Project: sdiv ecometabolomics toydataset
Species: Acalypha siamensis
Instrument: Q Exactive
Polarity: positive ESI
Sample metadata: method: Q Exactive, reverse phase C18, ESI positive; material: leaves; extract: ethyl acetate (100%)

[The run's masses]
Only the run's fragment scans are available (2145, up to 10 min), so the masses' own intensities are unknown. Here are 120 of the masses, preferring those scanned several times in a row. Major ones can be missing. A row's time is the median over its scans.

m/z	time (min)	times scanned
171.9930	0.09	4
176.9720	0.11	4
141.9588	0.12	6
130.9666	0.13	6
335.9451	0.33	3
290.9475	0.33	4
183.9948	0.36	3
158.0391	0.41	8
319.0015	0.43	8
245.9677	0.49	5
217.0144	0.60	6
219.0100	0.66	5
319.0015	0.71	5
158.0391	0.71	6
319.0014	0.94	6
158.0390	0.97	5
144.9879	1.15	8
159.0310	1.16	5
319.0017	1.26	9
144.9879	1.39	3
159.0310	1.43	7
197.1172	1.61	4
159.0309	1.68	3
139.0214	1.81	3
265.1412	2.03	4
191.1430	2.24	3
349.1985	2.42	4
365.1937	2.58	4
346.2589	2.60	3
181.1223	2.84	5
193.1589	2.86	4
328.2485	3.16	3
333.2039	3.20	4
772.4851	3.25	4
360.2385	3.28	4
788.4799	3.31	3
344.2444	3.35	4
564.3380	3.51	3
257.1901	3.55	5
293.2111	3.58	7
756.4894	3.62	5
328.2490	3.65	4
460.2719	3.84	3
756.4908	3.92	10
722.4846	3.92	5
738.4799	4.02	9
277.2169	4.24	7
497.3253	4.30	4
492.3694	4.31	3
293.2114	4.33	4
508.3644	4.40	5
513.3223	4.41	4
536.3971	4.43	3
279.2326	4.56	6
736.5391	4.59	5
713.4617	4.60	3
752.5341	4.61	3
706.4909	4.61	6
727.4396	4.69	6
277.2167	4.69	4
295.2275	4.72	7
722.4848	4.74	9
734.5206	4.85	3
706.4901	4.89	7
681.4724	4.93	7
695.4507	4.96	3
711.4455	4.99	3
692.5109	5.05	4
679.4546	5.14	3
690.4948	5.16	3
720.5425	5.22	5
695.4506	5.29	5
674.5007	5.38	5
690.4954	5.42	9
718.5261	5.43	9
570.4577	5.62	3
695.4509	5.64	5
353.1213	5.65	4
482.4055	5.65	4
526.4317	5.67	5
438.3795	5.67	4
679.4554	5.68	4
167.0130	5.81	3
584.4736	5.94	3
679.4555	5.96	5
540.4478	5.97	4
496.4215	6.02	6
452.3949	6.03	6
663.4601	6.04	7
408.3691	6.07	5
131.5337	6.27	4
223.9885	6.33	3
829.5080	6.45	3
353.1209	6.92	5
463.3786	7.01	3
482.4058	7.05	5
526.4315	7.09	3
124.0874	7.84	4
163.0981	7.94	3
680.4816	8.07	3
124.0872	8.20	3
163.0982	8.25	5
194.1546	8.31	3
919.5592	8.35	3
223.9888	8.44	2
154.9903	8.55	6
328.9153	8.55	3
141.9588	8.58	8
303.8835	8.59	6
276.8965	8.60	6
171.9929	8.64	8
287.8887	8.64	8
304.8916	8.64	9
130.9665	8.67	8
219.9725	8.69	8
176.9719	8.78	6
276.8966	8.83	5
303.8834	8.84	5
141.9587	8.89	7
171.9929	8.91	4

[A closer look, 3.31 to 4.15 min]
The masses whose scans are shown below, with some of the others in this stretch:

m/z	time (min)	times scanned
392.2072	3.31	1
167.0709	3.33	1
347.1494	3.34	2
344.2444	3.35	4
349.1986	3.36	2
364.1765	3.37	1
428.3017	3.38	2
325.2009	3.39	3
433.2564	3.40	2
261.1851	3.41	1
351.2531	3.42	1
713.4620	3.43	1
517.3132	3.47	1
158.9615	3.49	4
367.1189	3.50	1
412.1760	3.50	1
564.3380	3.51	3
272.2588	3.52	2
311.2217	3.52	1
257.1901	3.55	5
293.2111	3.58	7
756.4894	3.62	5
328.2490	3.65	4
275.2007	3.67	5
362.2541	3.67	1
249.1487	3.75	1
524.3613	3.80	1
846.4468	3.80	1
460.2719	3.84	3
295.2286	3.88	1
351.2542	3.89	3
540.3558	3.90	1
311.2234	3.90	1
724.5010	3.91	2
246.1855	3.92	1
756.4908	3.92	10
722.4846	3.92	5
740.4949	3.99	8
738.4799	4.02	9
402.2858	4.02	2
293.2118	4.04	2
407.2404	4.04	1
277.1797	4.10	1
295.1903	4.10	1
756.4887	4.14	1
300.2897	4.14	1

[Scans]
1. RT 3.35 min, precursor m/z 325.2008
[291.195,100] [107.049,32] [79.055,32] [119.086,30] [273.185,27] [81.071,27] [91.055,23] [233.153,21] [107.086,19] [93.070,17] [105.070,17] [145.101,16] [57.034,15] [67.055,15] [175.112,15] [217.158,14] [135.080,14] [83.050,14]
Composition C18H29O5+; not identified further. Confidence 0.99.
Assigned peaks: m/z 57.034 C3H5O+ | m/z 67.055 C5H7+ | m/z 79.055 C6H7+ | m/z 81.071 C6H9+ | m/z 83.050 C5H7O+ | m/z 91.055 C7H7+ | m/z 93.070 C7H9+ | m/z 105.070 C8H9+ | m/z 107.049 C7H7O+ | m/z 107.086 C8H11+ | m/z 119.086 C9H11+ | m/z 135.080 C9H11O+ | m/z 145.101 C11H13+ | m/z 175.112 C12H15O+ | m/z 217.158 C15H21O+

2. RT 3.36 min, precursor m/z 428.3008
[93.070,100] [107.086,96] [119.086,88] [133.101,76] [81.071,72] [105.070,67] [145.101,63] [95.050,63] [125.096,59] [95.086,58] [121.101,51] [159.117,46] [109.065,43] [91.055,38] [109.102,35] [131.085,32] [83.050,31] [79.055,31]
Best ion formula, uncertain: C23H42NO6+. This ion alone may not settle the call. Confidence 0.67.
Assigned peaks: m/z 79.055 C6H7+ | m/z 81.071 C6H9+ | m/z 83.050 C5H7O+ | m/z 91.055 C7H7+ | m/z 93.070 C7H9+ | m/z 95.050 C6H7O+ | m/z 95.086 C7H11+ | m/z 105.070 C8H9+ | m/z 107.086 C8H11+ | m/z 109.065 C7H9O+ | m/z 109.102 C8H13+ | m/z 119.086 C9H11+ | m/z 121.101 C9H13+ | m/z 125.096 C8H13O+ | m/z 131.085 C10H11+ | m/z 133.101 C10H13+ | m/z 145.101 C11H13+ | m/z 159.117 C12H15+

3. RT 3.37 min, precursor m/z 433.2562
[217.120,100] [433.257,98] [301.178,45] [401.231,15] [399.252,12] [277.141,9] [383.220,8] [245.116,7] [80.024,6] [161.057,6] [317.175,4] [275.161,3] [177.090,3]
C23H38NaO6+; most likely C23H38O6 as [M+Na]+. No structure assigned. Confidence 0.93.
Assigned peaks: m/z 161.057 C8H10NaO2+ | m/z 217.120 C12H18NaO2+ | m/z 245.116 C13H18NaO3+ | m/z 277.141 C14H22NaO4+ | m/z 301.178 C17H26NaO3+ | m/z 401.231 C22H34NaO5+ (CH4O lost) | m/z 433.257 C23H38NaO6+ precursor

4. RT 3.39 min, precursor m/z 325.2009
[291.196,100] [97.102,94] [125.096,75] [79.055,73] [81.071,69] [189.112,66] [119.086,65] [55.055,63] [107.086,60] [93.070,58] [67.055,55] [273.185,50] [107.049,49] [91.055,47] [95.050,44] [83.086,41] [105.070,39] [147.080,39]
Composition C18H29O5+; not identified further. Confidence 0.99.
Assigned peaks: m/z 55.055 C4H7+ | m/z 67.055 C5H7+ | m/z 79.055 C6H7+ | m/z 81.071 C6H9+ | m/z 83.086 C6H11+ | m/z 91.055 C7H7+ | m/z 93.070 C7H9+ | m/z 95.050 C6H7O+ | m/z 97.102 C7H13+ | m/z 105.070 C8H9+ | m/z 107.049 C7H7O+ | m/z 107.086 C8H11+ | m/z 119.086 C9H11+ | m/z 125.096 C8H13O+ | m/z 147.080 C10H11O+ | m/z 189.112 C9H17O4+

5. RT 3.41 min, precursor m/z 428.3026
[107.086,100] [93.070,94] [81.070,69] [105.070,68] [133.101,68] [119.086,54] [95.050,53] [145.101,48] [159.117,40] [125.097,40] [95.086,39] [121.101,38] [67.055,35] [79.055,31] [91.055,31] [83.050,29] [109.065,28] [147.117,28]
Comes out with scan 3, and together they fit one molecule, C23H38O6, as [M+Na]+ there and [M+NH4]+ here. So this ion is probably C23H42NO6+.
Assigned peaks: m/z 67.055 C5H7+ | m/z 79.055 C6H7+ | m/z 81.070 C6H9+ | m/z 83.050 C5H7O+ | m/z 91.055 C7H7+ | m/z 93.070 C7H9+ | m/z 95.050 C6H7O+ | m/z 95.086 C7H11+ | m/z 105.070 C8H9+ | m/z 107.086 C8H11+ | m/z 109.065 C7H9O+ | m/z 119.086 C9H11+ | m/z 121.101 C9H13+ | m/z 125.097 C8H13O+ | m/z 133.101 C10H13+ | m/z 145.101 C11H13+ | m/z 147.117 C11H15+ | m/z 159.117 C12H15+

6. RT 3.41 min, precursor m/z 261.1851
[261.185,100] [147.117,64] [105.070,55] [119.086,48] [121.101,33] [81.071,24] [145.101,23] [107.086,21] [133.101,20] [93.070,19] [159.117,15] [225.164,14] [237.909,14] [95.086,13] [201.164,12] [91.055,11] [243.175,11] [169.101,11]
Composition C17H25O2+; not identified further. Confidence 1.00.
Assigned peaks: m/z 81.071 C6H9+ | m/z 91.055 C7H7+ | m/z 93.070 C7H9+ | m/z 95.086 C7H11+ | m/z 105.070 C8H9+ | m/z 107.086 C8H11+ | m/z 119.086 C9H11+ | m/z 121.101 C9H13+ | m/z 133.101 C10H13+ | m/z 145.101 C11H13+ | m/z 147.117 C11H15+ | m/z 159.117 C12H15+ | m/z 201.164 C15H21+ (C2H4O2 lost) | m/z 225.164 C17H21+ (2 H2O lost) | m/z 243.175 C17H23O+ (H2O lost) | m/z 261.185 C17H25O2+ precursor

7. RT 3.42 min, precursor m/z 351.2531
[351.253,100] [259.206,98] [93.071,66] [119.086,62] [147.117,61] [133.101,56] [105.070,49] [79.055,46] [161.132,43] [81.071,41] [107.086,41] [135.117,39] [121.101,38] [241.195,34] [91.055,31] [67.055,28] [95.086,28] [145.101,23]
Composition C21H35O4+; not identified further. Confidence 1.00.
Assigned peaks: m/z 67.055 C5H7+ | m/z 79.055 C6H7+ | m/z 81.071 C6H9+ | m/z 91.055 C7H7+ | m/z 93.071 C7H9+ | m/z 95.086 C7H11+ | m/z 105.070 C8H9+ | m/z 107.086 C8H11+ | m/z 119.086 C9H11+ | m/z 121.101 C9H13+ | m/z 133.101 C10H13+ | m/z 135.117 C10H15+ | m/z 145.101 C11H13+ | m/z 147.117 C11H15+ | m/z 161.132 C12H17+ | m/z 241.195 C18H25+ | m/z 259.206 C18H27O+ (C3H8O3 lost) | m/z 351.253 C21H35O4+ precursor

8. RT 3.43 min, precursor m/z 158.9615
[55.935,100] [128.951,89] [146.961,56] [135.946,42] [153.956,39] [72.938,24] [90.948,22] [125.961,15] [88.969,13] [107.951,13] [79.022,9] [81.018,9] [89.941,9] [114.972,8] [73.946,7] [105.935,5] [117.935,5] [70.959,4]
Reads as salt cluster ion. Confidence 0.80.

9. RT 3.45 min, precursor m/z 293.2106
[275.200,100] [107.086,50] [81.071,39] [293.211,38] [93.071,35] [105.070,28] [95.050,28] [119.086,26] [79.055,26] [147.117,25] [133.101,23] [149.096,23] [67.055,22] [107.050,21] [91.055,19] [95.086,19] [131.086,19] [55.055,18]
Composition C18H29O3+; not identified further. Confidence 1.00. Likely class: Fatty Acyls.
Assigned peaks: m/z 55.055 C4H7+ | m/z 67.055 C5H7+ | m/z 79.055 C6H7+ | m/z 81.071 C6H9+ | m/z 91.055 C7H7+ | m/z 93.071 C7H9+ | m/z 95.050 C6H7O+ | m/z 95.086 C7H11+ | m/z 105.070 C8H9+ | m/z 107.050 C7H7O+ | m/z 107.086 C8H11+ | m/z 119.086 C9H11+ | m/z 131.086 C10H11+ | m/z 133.101 C10H13+ | m/z 147.117 C11H15+ | m/z 149.096 C10H13O+ | m/z 275.200 C18H27O2+ (H2O lost) | m/z 293.211 C18H29O3+ precursor

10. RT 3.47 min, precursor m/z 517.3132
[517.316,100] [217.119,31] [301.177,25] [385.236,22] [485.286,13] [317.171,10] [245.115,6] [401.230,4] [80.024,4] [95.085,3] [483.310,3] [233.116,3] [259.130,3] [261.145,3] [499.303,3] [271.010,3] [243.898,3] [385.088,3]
Ranked ion formulas (unconfirmed): C25H45N2O9+ 0.53; C26H41N6O5+ 0.12. The first would be C25H44N2O9 as [M+H]+. If C25H45N2O9+: fragments: 499.303 C25H43N2O8+, 485.286 C24H41N2O8+, 401.230 C19H33N2O7+, 385.236 C19H33N2O6+, 317.171 C14H25N2O6+, 301.177 C14H25N2O5+, 271.010 C10H7O9+, 261.145 C11H21N2O5+, 259.130 C11H19N2O5+, 245.115 C10H17N2O5+, 217.119 C9H17N2O4+, 95.085 C7H11+. Neutral losses: H2O to 499.303, CH4O to 485.286.

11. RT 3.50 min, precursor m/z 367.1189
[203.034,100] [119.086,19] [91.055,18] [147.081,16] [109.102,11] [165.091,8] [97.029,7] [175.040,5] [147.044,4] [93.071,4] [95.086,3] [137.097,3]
Composition C21H19O6+; not identified further. Confidence 0.99. Likely class: Coumarins and derivatives.
Assigned peaks: m/z 91.055 C7H7+ | m/z 93.071 C7H9+ | m/z 97.029 C5H5O2+ | m/z 119.086 C9H11+ | m/z 147.044 C9H7O2+ | m/z 147.081 C10H11O+ | m/z 165.091 C10H13O2+ | m/z 175.040 C10H7O3+ | m/z 203.034 C11H7O4+

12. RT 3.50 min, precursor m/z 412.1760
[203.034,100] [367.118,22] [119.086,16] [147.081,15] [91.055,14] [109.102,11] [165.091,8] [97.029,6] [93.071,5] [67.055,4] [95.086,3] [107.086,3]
Ranked ion formulas (unconfirmed): C23H26NO6+ 0.81. The first would be C23H25NO6 as [M+H]+. If C23H26NO6+: assigned product ions: 367.118 C21H19O6+, 203.034 C11H7O4+, 165.091 C10H13O2+, 147.081 C10H11O+, 119.086 C9H11+, 109.102 C8H13+, 97.029 C5H5O2+, 93.071 C7H9+, 91.055 C7H7+. Neutral losses: C2H7N to 367.118.

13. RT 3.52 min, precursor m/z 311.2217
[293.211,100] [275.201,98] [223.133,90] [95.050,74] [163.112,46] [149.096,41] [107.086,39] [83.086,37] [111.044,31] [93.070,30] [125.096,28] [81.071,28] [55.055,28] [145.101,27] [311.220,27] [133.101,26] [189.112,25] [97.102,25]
Composition C18H31O4+; not identified further. Confidence 1.00.
Assigned peaks: m/z 55.055 C4H7+ | m/z 81.071 C6H9+ | m/z 83.086 C6H11+ | m/z 93.070 C7H9+ | m/z 95.050 C6H7O+ | m/z 97.102 C7H13+ | m/z 107.086 C8H11+ | m/z 111.044 C6H7O2+ | m/z 125.096 C8H13O+ | m/z 133.101 C10H13+ | m/z 145.101 C11H13+ | m/z 149.096 C10H13O+ | m/z 163.112 C11H15O+ | m/z 189.112 C9H17O4+ | m/z 223.133 C13H19O3+ (C5H12O lost) | m/z 275.201 C18H27O2+ (2 H2O lost) | m/z 293.211 C18H29O3+ (H2O lost) | m/z 311.220 C18H31O4+ precursor

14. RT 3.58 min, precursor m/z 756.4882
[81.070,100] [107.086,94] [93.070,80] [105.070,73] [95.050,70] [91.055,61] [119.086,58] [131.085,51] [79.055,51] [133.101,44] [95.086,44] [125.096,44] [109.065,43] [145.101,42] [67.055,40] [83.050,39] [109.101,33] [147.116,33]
C40H70NO12+; most likely C40H66O12 as [M+NH4]+. No structure assigned. Confidence 0.78.
Assigned peaks: m/z 67.055 C5H7+ | m/z 79.055 C6H7+ | m/z 81.070 C6H9+ | m/z 83.050 C5H7O+ | m/z 91.055 C7H7+ | m/z 93.070 C7H9+ | m/z 95.050 C6H7O+ | m/z 95.086 C7H11+ | m/z 105.070 C8H9+ | m/z 107.086 C8H11+ | m/z 109.065 C7H9O+ | m/z 109.101 C8H13+ | m/z 119.086 C9H11+ | m/z 125.096 C8H13O+ | m/z 131.085 C10H11+ | m/z 133.101 C10H13+ | m/z 145.101 C11H13+ | m/z 147.116 C11H15+

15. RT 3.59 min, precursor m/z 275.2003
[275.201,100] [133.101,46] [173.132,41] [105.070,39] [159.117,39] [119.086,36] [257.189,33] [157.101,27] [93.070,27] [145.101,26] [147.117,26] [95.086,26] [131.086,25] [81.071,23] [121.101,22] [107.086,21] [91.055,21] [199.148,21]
Composition C18H27O2+; not identified further. Confidence 1.00. Likely class: Prenol lipids.
Assigned peaks: m/z 81.071 C6H9+ | m/z 91.055 C7H7+ | m/z 93.070 C7H9+ | m/z 95.086 C7H11+ | m/z 105.070 C8H9+ | m/z 107.086 C8H11+ | m/z 119.086 C9H11+ | m/z 121.101 C9H13+ | m/z 131.086 C10H11+ | m/z 133.101 C10H13+ | m/z 145.101 C11H13+ | m/z 147.117 C11H15+ | m/z 157.101 C12H13+ | m/z 159.117 C12H15+ | m/z 173.132 C13H17+ | m/z 199.148 C15H19+ (C3H8O2 lost) | m/z 257.189 C18H25O+ (H2O lost) | m/z 275.201 C18H27O2+ precursor

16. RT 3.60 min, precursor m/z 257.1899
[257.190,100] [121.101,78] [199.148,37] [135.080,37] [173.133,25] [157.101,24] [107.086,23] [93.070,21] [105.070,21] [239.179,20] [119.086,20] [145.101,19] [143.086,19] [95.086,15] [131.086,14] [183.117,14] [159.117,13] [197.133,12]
Composition C18H25O+; not identified further. Confidence 1.00. Likely class: Prenol lipids.
Assigned peaks: m/z 93.070 C7H9+ | m/z 95.086 C7H11+ | m/z 105.070 C8H9+ | m/z 107.086 C8H11+ | m/z 119.086 C9H11+ | m/z 121.101 C9H13+ | m/z 131.086 C10H11+ | m/z 135.080 C9H11O+ | m/z 143.086 C11H11+ | m/z 145.101 C11H13+ | m/z 157.101 C12H13+ | m/z 159.117 C12H15+ (C6H10O lost) | m/z 173.133 C13H17+ (C5H8O lost) | m/z 183.117 C14H15+ (C4H10O lost) | m/z 197.133 C15H17+ (C3H8O lost) | m/z 199.148 C15H19+ (C3H6O lost) | m/z 239.179 C18H23+ (H2O lost) | m/z 257.190 C18H25O+ precursor

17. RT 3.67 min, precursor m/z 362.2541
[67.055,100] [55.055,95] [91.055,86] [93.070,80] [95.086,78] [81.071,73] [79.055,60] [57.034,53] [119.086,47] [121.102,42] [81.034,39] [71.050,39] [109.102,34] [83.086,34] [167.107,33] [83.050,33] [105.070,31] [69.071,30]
C18H36NO6+; most likely C18H32O6 as [M+NH4]+. No structure assigned. Confidence 0.79.
Assigned peaks: m/z 55.055 C4H7+ | m/z 57.034 C3H5O+ | m/z 67.055 C5H7+ | m/z 69.071 C5H9+ | m/z 71.050 C4H7O+ | m/z 79.055 C6H7+ | m/z 81.034 C5H5O+ | m/z 81.071 C6H9+ | m/z 83.050 C5H7O+ | m/z 83.086 C6H11+ | m/z 91.055 C7H7+ | m/z 93.070 C7H9+ | m/z 95.086 C7H11+ | m/z 105.070 C8H9+ | m/z 109.102 C8H13+ | m/z 119.086 C9H11+ | m/z 121.102 C9H13+ | m/z 167.107 C10H15O2+

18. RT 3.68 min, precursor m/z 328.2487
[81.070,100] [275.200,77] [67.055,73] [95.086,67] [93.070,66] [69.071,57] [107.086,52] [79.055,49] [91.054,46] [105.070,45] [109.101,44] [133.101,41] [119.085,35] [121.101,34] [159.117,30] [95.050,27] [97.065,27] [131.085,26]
C18H34NO4+; most likely C18H30O4 as [M+NH4]+. No structure assigned. Confidence 0.89.
Assigned peaks: m/z 67.055 C5H7+ | m/z 69.071 C5H9+ | m/z 79.055 C6H7+ | m/z 81.070 C6H9+ | m/z 91.054 C7H7+ | m/z 93.070 C7H9+ | m/z 95.050 C6H7O+ | m/z 95.086 C7H11+ | m/z 97.065 C6H9O+ | m/z 105.070 C8H9+ | m/z 107.086 C8H11+ | m/z 109.101 C8H13+ | m/z 119.085 C9H11+ | m/z 121.101 C9H13+ | m/z 131.085 C10H11+ | m/z 133.101 C10H13+ | m/z 159.117 C12H15+

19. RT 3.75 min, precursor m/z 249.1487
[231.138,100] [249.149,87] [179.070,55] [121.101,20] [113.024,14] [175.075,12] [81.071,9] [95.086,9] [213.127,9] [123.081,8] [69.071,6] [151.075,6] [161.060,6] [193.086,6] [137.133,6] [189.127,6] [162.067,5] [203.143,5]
C15H21O3+; most likely C15H20O3 as [M+H]+. No structure assigned. Confidence 0.77.
Assigned peaks: m/z 69.071 C5H9+ | m/z 81.071 C6H9+ | m/z 95.086 C7H11+ | m/z 113.024 C5H5O3+ | m/z 121.101 C9H13+ | m/z 123.081 C8H11O+ | m/z 137.133 C10H17+ | m/z 151.075 C9H11O2+ (C6H10O lost) | m/z 161.060 C10H9O2+ (C5H12O lost) | m/z 175.075 C11H11O2+ (C4H10O lost) | m/z 179.070 C10H11O3+ (C5H10 lost) | m/z 189.127 C13H17O+ (C2H4O2 lost) | m/z 193.086 C11H13O3+ (C4H8 lost) | m/z 203.143 C14H19O+ (CH2O2 lost) | m/z 213.127 C15H17O+ (2 H2O lost) | m/z 231.138 C15H19O2+ (H2O lost) | m/z 249.149 C15H21O3+ precursor

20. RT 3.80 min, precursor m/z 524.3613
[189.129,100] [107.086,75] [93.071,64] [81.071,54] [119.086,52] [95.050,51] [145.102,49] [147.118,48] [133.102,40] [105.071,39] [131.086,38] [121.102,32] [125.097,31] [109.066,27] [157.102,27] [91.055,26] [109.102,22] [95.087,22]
Best ion formula, uncertain: C29H50NO7+. This spectrum alone may not be enough to confirm it. Confidence 0.61.
Assigned peaks: m/z 81.071 C6H9+ | m/z 91.055 C7H7+ | m/z 93.071 C7H9+ | m/z 95.050 C6H7O+ | m/z 95.087 C7H11+ | m/z 105.071 C8H9+ | m/z 107.086 C8H11+ | m/z 109.066 C7H9O+ | m/z 109.102 C8H13+ | m/z 119.086 C9H11+ | m/z 121.102 C9H13+ | m/z 125.097 C8H13O+ | m/z 131.086 C10H11+ | m/z 133.102 C10H13+ | m/z 145.102 C11H13+ | m/z 147.118 C11H15+ | m/z 157.102 C12H13+ | m/z 189.129 C13H17O+

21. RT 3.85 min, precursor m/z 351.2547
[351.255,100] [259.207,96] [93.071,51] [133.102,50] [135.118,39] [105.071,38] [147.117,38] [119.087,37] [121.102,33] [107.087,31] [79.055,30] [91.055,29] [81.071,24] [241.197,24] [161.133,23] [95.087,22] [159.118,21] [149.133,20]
C21H35O4+; most likely C21H34O4 as [M+H]+. No structure assigned. Confidence 0.93.
Assigned peaks: m/z 79.055 C6H7+ | m/z 81.071 C6H9+ | m/z 91.055 C7H7+ | m/z 93.071 C7H9+ | m/z 95.087 C7H11+ | m/z 105.071 C8H9+ | m/z 107.087 C8H11+ | m/z 119.087 C9H11+ | m/z 121.102 C9H13+ | m/z 133.102 C10H13+ | m/z 135.118 C10H15+ | m/z 147.117 C11H15+ | m/z 149.133 C11H17+ | m/z 159.118 C12H15+ | m/z 161.133 C12H17+ | m/z 241.197 C18H25+ | m/z 259.207 C18H27O+ (C3H8O3 lost) | m/z 351.255 C21H35O4+ precursor

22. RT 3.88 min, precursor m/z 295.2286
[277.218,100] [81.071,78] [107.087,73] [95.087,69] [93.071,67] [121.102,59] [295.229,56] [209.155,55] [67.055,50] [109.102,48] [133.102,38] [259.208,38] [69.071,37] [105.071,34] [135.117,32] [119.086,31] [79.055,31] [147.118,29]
Composition C18H31O3+; not identified further. Confidence 1.00.
Assigned peaks: m/z 79.055 C6H7+ | m/z 81.071 C6H9+ | m/z 93.071 C7H9+ | m/z 95.087 C7H11+ | m/z 105.071 C8H9+ | m/z 107.087 C8H11+ | m/z 109.102 C8H13+ | m/z 119.086 C9H11+ | m/z 121.102 C9H13+ | m/z 133.102 C10H13+ | m/z 135.117 C10H15+ | m/z 147.118 C11H15+ | m/z 209.155 C13H21O2+ (C5H10O lost) | m/z 259.208 C18H27O+ (2 H2O lost) | m/z 277.218 C18H29O2+ (H2O lost) | m/z 295.229 C18H31O3+ precursor

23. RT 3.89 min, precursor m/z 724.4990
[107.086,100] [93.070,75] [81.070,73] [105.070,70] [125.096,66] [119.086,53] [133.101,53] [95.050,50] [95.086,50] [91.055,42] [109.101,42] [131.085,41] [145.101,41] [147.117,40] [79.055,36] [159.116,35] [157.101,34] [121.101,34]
C40H70NO10+; most likely C40H66O10 as [M+NH4]+. No structure assigned. Confidence 0.81.
Assigned peaks: m/z 79.055 C6H7+ | m/z 81.070 C6H9+ | m/z 91.055 C7H7+ | m/z 93.070 C7H9+ | m/z 95.050 C6H7O+ | m/z 95.086 C7H11+ | m/z 105.070 C8H9+ | m/z 107.086 C8H11+ | m/z 109.101 C8H13+ | m/z 119.086 C9H11+ | m/z 121.101 C9H13+ | m/z 125.096 C8H13O+ | m/z 131.085 C10H11+ | m/z 133.101 C10H13+ | m/z 145.101 C11H13+ | m/z 147.117 C11H15+ | m/z 157.101 C12H13+

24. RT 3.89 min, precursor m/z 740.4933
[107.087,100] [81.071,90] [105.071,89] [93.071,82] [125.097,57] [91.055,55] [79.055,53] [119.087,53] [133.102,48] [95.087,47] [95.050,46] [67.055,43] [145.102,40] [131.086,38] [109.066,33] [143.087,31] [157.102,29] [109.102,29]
C40H70NO11+; most likely C40H66O11 as [M+NH4]+. No structure assigned. Confidence 0.88.
Assigned peaks: m/z 79.055 C6H7+ | m/z 81.071 C6H9+ | m/z 91.055 C7H7+ | m/z 93.071 C7H9+ | m/z 95.050 C6H7O+ | m/z 95.087 C7H11+ | m/z 105.071 C8H9+ | m/z 107.087 C8H11+ | m/z 109.066 C7H9O+ | m/z 109.102 C8H13+ | m/z 119.087 C9H11+ | m/z 125.097 C8H13O+ | m/z 131.086 C10H11+ | m/z 133.102 C10H13+ | m/z 143.087 C11H11+ | m/z 145.102 C11H13+ | m/z 157.102 C12H13+

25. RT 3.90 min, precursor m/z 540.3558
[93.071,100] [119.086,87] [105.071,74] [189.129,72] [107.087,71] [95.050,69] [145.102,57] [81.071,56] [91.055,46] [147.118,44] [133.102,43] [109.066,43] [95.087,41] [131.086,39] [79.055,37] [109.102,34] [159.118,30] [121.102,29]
Ranked ion formulas (unconfirmed): C29H50NO8+ 0.20. Small ions: 159.118 C12H15+, 147.118 C11H15+, 145.102 C11H13+, 133.102 C10H13+, 131.086 C10H11+, 121.102 C9H13+, 119.086 C9H11+, 109.102 C8H13+, 109.066 C7H9O+, 107.087 C8H11+, 105.071 C8H9+, 95.050 C6H7O+, 93.071 C7H9+, 91.055 C7H7+, 81.071 C6H9+, 79.055 C6H7+.

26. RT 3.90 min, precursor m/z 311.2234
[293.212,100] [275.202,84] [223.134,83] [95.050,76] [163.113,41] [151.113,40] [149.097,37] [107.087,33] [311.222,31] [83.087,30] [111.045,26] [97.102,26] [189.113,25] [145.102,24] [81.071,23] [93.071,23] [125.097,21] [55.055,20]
Composition C18H31O4+; not identified further. Confidence 1.00.
Assigned peaks: m/z 81.071 C6H9+ | m/z 83.087 C6H11+ | m/z 93.071 C7H9+ | m/z 95.050 C6H7O+ | m/z 97.102 C7H13+ | m/z 107.087 C8H11+ | m/z 111.045 C6H7O2+ | m/z 125.097 C8H13O+ | m/z 145.102 C11H13+ | m/z 149.097 C10H13O+ | m/z 151.113 C10H15O+ | m/z 163.113 C11H15O+ | m/z 189.113 C9H17O4+ | m/z 223.134 C13H19O3+ (C5H12O lost) | m/z 275.202 C18H27O2+ (2 H2O lost) | m/z 293.212 C18H29O3+ (H2O lost) | m/z 311.222 C18H31O4+ precursor

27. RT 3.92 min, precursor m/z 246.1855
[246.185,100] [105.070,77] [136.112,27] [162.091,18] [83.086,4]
Composition C16H24NO+; not identified further. Confidence 0.98. Likely class: Benzene and substituted derivatives.
Assigned peaks: m/z 83.086 C6H11+ | m/z 105.070 C8H9+ | m/z 136.112 C9H14N+ | m/z 162.091 C10H12NO+ (C6H12 lost) | m/z 246.185 C16H24NO+ precursor

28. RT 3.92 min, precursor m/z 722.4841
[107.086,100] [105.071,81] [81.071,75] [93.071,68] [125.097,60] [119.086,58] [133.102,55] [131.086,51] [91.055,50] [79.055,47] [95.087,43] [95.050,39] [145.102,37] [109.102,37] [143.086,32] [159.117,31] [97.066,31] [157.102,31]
C40H68NO10+; most likely C40H64O10 as [M+NH4]+. No structure assigned. Confidence 0.77.
Assigned peaks: m/z 79.055 C6H7+ | m/z 81.071 C6H9+ | m/z 91.055 C7H7+ | m/z 93.071 C7H9+ | m/z 95.050 C6H7O+ | m/z 95.087 C7H11+ | m/z 97.066 C6H9O+ | m/z 105.071 C8H9+ | m/z 107.086 C8H11+ | m/z 109.102 C8H13+ | m/z 119.086 C9H11+ | m/z 125.097 C8H13O+ | m/z 131.086 C10H11+ | m/z 133.102 C10H13+ | m/z 143.086 C11H11+ | m/z 145.102 C11H13+ | m/z 157.102 C12H13+ | m/z 159.117 C12H15+

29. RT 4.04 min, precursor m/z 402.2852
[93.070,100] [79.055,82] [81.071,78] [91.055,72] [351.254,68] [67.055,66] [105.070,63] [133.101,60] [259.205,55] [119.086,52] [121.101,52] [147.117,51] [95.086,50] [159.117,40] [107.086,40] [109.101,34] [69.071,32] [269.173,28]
C21H40NO6+; most likely C21H36O6 as [M+NH4]+. No structure assigned. Confidence 0.98.
Assigned peaks: m/z 67.055 C5H7+ | m/z 69.071 C5H9+ | m/z 79.055 C6H7+ | m/z 81.071 C6H9+ | m/z 91.055 C7H7+ | m/z 93.070 C7H9+ | m/z 95.086 C7H11+ | m/z 105.070 C8H9+ | m/z 107.086 C8H11+ | m/z 109.101 C8H13+ | m/z 119.086 C9H11+ | m/z 121.101 C9H13+ | m/z 133.101 C10H13+ | m/z 147.117 C11H15+ | m/z 159.117 C12H15+ | m/z 259.205 C18H27O+

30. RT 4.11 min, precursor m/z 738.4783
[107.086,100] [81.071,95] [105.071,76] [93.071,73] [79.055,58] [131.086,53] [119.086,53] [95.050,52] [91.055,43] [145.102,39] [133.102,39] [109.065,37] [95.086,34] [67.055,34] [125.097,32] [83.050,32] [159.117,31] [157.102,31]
C40H68NO11+; most likely C40H64O11 as [M+NH4]+. No structure assigned. Confidence 0.77.
Assigned peaks: m/z 67.055 C5H7+ | m/z 79.055 C6H7+ | m/z 81.071 C6H9+ | m/z 83.050 C5H7O+ | m/z 91.055 C7H7+ | m/z 93.071 C7H9+ | m/z 95.050 C6H7O+ | m/z 95.086 C7H11+ | m/z 105.071 C8H9+ | m/z 107.086 C8H11+ | m/z 109.065 C7H9O+ | m/z 119.086 C9H11+ | m/z 125.097 C8H13O+ | m/z 131.086 C10H11+ | m/z 133.102 C10H13+ | m/z 145.102 C11H13+ | m/z 157.102 C12H13+ | m/z 159.117 C12H15+

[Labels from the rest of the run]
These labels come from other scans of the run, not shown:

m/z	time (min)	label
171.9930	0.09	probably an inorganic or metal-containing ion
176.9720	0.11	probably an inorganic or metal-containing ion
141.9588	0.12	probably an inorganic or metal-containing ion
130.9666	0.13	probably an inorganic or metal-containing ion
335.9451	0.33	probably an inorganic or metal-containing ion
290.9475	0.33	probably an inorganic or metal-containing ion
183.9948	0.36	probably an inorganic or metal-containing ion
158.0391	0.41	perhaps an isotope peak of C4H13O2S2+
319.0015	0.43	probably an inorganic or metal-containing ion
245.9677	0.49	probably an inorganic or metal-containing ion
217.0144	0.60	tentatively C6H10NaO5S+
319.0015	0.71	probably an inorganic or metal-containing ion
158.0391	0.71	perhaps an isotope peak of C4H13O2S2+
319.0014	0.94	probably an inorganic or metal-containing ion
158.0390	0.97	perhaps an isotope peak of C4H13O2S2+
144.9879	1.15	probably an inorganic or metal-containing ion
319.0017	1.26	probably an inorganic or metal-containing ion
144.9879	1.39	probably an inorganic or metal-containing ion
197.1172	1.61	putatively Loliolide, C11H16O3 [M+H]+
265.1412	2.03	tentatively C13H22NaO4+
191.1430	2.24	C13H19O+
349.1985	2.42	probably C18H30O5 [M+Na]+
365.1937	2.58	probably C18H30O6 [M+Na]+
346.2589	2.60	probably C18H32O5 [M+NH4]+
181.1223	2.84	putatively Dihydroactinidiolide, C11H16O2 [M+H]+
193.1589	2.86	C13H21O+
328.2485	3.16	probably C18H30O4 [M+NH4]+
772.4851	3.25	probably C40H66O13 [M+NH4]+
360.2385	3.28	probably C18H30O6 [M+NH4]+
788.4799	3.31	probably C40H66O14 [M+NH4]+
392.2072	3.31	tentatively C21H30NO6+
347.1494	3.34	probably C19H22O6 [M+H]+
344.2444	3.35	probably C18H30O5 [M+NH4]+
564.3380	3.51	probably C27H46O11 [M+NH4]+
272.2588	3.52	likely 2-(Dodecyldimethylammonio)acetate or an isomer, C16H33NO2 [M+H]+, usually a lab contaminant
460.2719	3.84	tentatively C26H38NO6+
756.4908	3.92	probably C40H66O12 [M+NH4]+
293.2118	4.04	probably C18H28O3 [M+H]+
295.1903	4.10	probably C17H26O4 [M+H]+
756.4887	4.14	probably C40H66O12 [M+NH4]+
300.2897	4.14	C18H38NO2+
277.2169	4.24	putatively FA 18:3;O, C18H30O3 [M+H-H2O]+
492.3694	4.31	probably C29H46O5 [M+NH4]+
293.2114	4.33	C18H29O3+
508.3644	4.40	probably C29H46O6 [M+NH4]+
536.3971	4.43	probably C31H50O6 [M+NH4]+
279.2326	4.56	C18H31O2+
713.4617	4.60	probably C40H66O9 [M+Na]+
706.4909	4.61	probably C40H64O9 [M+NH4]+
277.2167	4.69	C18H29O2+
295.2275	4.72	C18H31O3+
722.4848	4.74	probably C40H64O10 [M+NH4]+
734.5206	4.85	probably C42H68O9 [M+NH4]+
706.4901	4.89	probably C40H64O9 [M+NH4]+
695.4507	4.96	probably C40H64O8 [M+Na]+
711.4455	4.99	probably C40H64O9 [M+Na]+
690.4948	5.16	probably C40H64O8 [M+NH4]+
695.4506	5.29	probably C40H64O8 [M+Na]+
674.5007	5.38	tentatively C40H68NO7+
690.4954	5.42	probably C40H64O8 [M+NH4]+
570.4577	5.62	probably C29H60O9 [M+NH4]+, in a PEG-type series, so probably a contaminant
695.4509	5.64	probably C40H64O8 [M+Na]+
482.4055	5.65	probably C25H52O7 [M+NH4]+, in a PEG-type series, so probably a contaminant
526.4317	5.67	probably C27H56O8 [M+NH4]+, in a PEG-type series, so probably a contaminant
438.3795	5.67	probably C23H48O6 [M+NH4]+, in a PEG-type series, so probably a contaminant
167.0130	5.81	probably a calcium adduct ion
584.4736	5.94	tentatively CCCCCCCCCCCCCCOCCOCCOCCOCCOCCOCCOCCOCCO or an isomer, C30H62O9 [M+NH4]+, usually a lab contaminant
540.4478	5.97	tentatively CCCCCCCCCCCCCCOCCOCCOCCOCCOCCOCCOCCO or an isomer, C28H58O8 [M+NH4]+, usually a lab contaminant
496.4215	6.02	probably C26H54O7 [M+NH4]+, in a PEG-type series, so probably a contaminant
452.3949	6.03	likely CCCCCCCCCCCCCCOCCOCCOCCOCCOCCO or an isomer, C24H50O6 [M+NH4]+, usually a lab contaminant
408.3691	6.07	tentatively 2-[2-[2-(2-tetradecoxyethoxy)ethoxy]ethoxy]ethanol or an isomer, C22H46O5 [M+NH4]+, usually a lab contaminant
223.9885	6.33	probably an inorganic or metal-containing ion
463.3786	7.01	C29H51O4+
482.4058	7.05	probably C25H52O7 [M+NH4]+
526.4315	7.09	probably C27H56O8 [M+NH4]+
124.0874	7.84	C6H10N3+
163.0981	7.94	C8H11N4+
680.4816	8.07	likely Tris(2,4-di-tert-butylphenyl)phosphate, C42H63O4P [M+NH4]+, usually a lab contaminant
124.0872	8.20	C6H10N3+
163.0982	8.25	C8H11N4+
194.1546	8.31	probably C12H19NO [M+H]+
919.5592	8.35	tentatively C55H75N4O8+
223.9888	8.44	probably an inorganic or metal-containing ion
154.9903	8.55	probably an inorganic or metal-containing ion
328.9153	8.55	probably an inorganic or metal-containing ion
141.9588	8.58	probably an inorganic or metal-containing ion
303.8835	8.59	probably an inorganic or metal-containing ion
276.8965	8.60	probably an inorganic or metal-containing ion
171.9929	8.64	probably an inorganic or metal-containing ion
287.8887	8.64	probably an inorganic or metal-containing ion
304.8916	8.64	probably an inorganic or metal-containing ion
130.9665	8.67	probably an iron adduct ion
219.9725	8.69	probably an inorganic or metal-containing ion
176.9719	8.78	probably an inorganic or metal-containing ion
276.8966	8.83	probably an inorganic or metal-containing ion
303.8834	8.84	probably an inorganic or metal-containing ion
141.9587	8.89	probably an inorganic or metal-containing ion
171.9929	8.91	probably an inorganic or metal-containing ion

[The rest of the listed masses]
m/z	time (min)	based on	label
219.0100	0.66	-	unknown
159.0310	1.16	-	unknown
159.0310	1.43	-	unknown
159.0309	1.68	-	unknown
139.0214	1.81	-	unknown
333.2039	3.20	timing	probably [M+Na]+ of the molecule that gives 328.2485 (C18H30O4)
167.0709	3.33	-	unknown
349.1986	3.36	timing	probably [M+Na]+ of the molecule that gives 344.2444 (C18H30O5)
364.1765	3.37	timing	probably [M+NH4]+ of the molecule that gives 347.1494 (C19H22O6)
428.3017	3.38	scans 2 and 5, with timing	probably [M+NH4]+ of the molecule that gives 433.2564 (C23H38O6)
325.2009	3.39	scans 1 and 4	C18H29O5+
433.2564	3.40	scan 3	probably C23H38O6 [M+Na]+
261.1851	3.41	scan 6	C17H25O2+
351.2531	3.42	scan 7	C21H35O4+
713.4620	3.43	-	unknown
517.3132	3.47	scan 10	unknown
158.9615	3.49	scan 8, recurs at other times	probably a salt cluster ion (perhaps background, or a peak's tail)
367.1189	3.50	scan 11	C21H19O6+
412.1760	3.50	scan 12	unknown
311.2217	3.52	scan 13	C18H31O4+
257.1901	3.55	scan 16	C18H25O+
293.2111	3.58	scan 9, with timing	probably [M+H-H2O]+ of the molecule that gives 328.2490 (C18H30O4)
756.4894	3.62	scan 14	probably C40H66O12 [M+NH4]+
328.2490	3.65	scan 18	probably C18H30O4 [M+NH4]+
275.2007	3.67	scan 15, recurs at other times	C18H27O2+ (perhaps background, or a peak's tail)
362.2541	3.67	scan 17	probably C18H32O6 [M+NH4]+
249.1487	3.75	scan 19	probably C15H20O3 [M+H]+
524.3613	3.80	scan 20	tentatively C29H50NO7+
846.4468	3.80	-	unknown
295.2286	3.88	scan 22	C18H31O3+
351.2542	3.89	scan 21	probably C21H34O4 [M+H]+
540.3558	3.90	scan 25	unknown
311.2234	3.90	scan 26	C18H31O4+
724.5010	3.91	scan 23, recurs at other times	probably C40H66O10 [M+NH4]+ (perhaps background, or a peak's tail)
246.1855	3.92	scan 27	C16H24NO+
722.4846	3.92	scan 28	probably C40H64O10 [M+NH4]+
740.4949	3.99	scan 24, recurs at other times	probably C40H66O11 [M+NH4]+ (perhaps background, or a peak's tail)
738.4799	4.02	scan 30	probably C40H64O11 [M+NH4]+
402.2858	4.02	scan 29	probably C21H36O6 [M+NH4]+
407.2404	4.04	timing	probably [M+Na]+ of the molecule that gives 402.2858 (C21H36O6)
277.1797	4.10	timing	probably [M+H-H2O]+ of the molecule that gives 295.1903 (C17H26O4)
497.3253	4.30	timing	probably [M+Na]+ of the molecule that gives 492.3694 (C29H46O5)
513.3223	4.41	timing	probably [M+Na]+ of the molecule that gives 508.3644 (C29H46O6)
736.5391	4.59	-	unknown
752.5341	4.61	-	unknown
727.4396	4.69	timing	probably [M+Na]+ of the molecule that gives 722.4848 (C40H64O10)
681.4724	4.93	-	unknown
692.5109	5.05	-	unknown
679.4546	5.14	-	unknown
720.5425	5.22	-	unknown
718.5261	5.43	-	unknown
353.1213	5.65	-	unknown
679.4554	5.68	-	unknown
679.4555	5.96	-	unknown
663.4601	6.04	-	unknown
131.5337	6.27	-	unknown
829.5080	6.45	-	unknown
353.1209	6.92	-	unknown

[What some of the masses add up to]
- At 3.16 min, 2 masses probably come from one molecule, C18H30O4: 328.2485 [M+NH4]+ and 333.2039 [M+Na]+.
- At 3.34 min, 2 masses probably come from one molecule, C19H22O6: 347.1494 [M+H]+ and 364.1765 [M+NH4]+.
- At 3.35 min, 2 masses probably come from one molecule, C18H30O5: 344.2444 [M+NH4]+ and 349.1986 [M+Na]+.
- At 3.40 min, 2 masses probably come from one molecule, C23H38O6: 433.2564 [M+Na]+ and 428.3017 [M+NH4]+.
- At 3.65 min, 2 masses probably come from one molecule, C18H30O4: 328.2490 [M+NH4]+ and 293.2111 [M+H-H2O]+.
- At 4.02 min, 2 masses probably come from one molecule, C21H36O6: 402.2858 [M+NH4]+ and 407.2404 [M+Na]+.
- At 4.10 min, 2 masses probably come from one molecule, C17H26O4: 295.1903 [M+H]+ and 277.1797 [M+H-H2O]+.
- At 4.31 min, 2 masses probably come from one molecule, C29H46O5: 492.3694 [M+NH4]+ and 497.3253 [M+Na]+.
- At 4.40 min, 2 masses probably come from one molecule, C29H46O6: 508.3644 [M+NH4]+ and 513.3223 [M+Na]+.
- At 4.74 min, 2 masses probably come from one molecule, C40H64O10: 722.4848 [M+NH4]+ and 727.4396 [M+Na]+.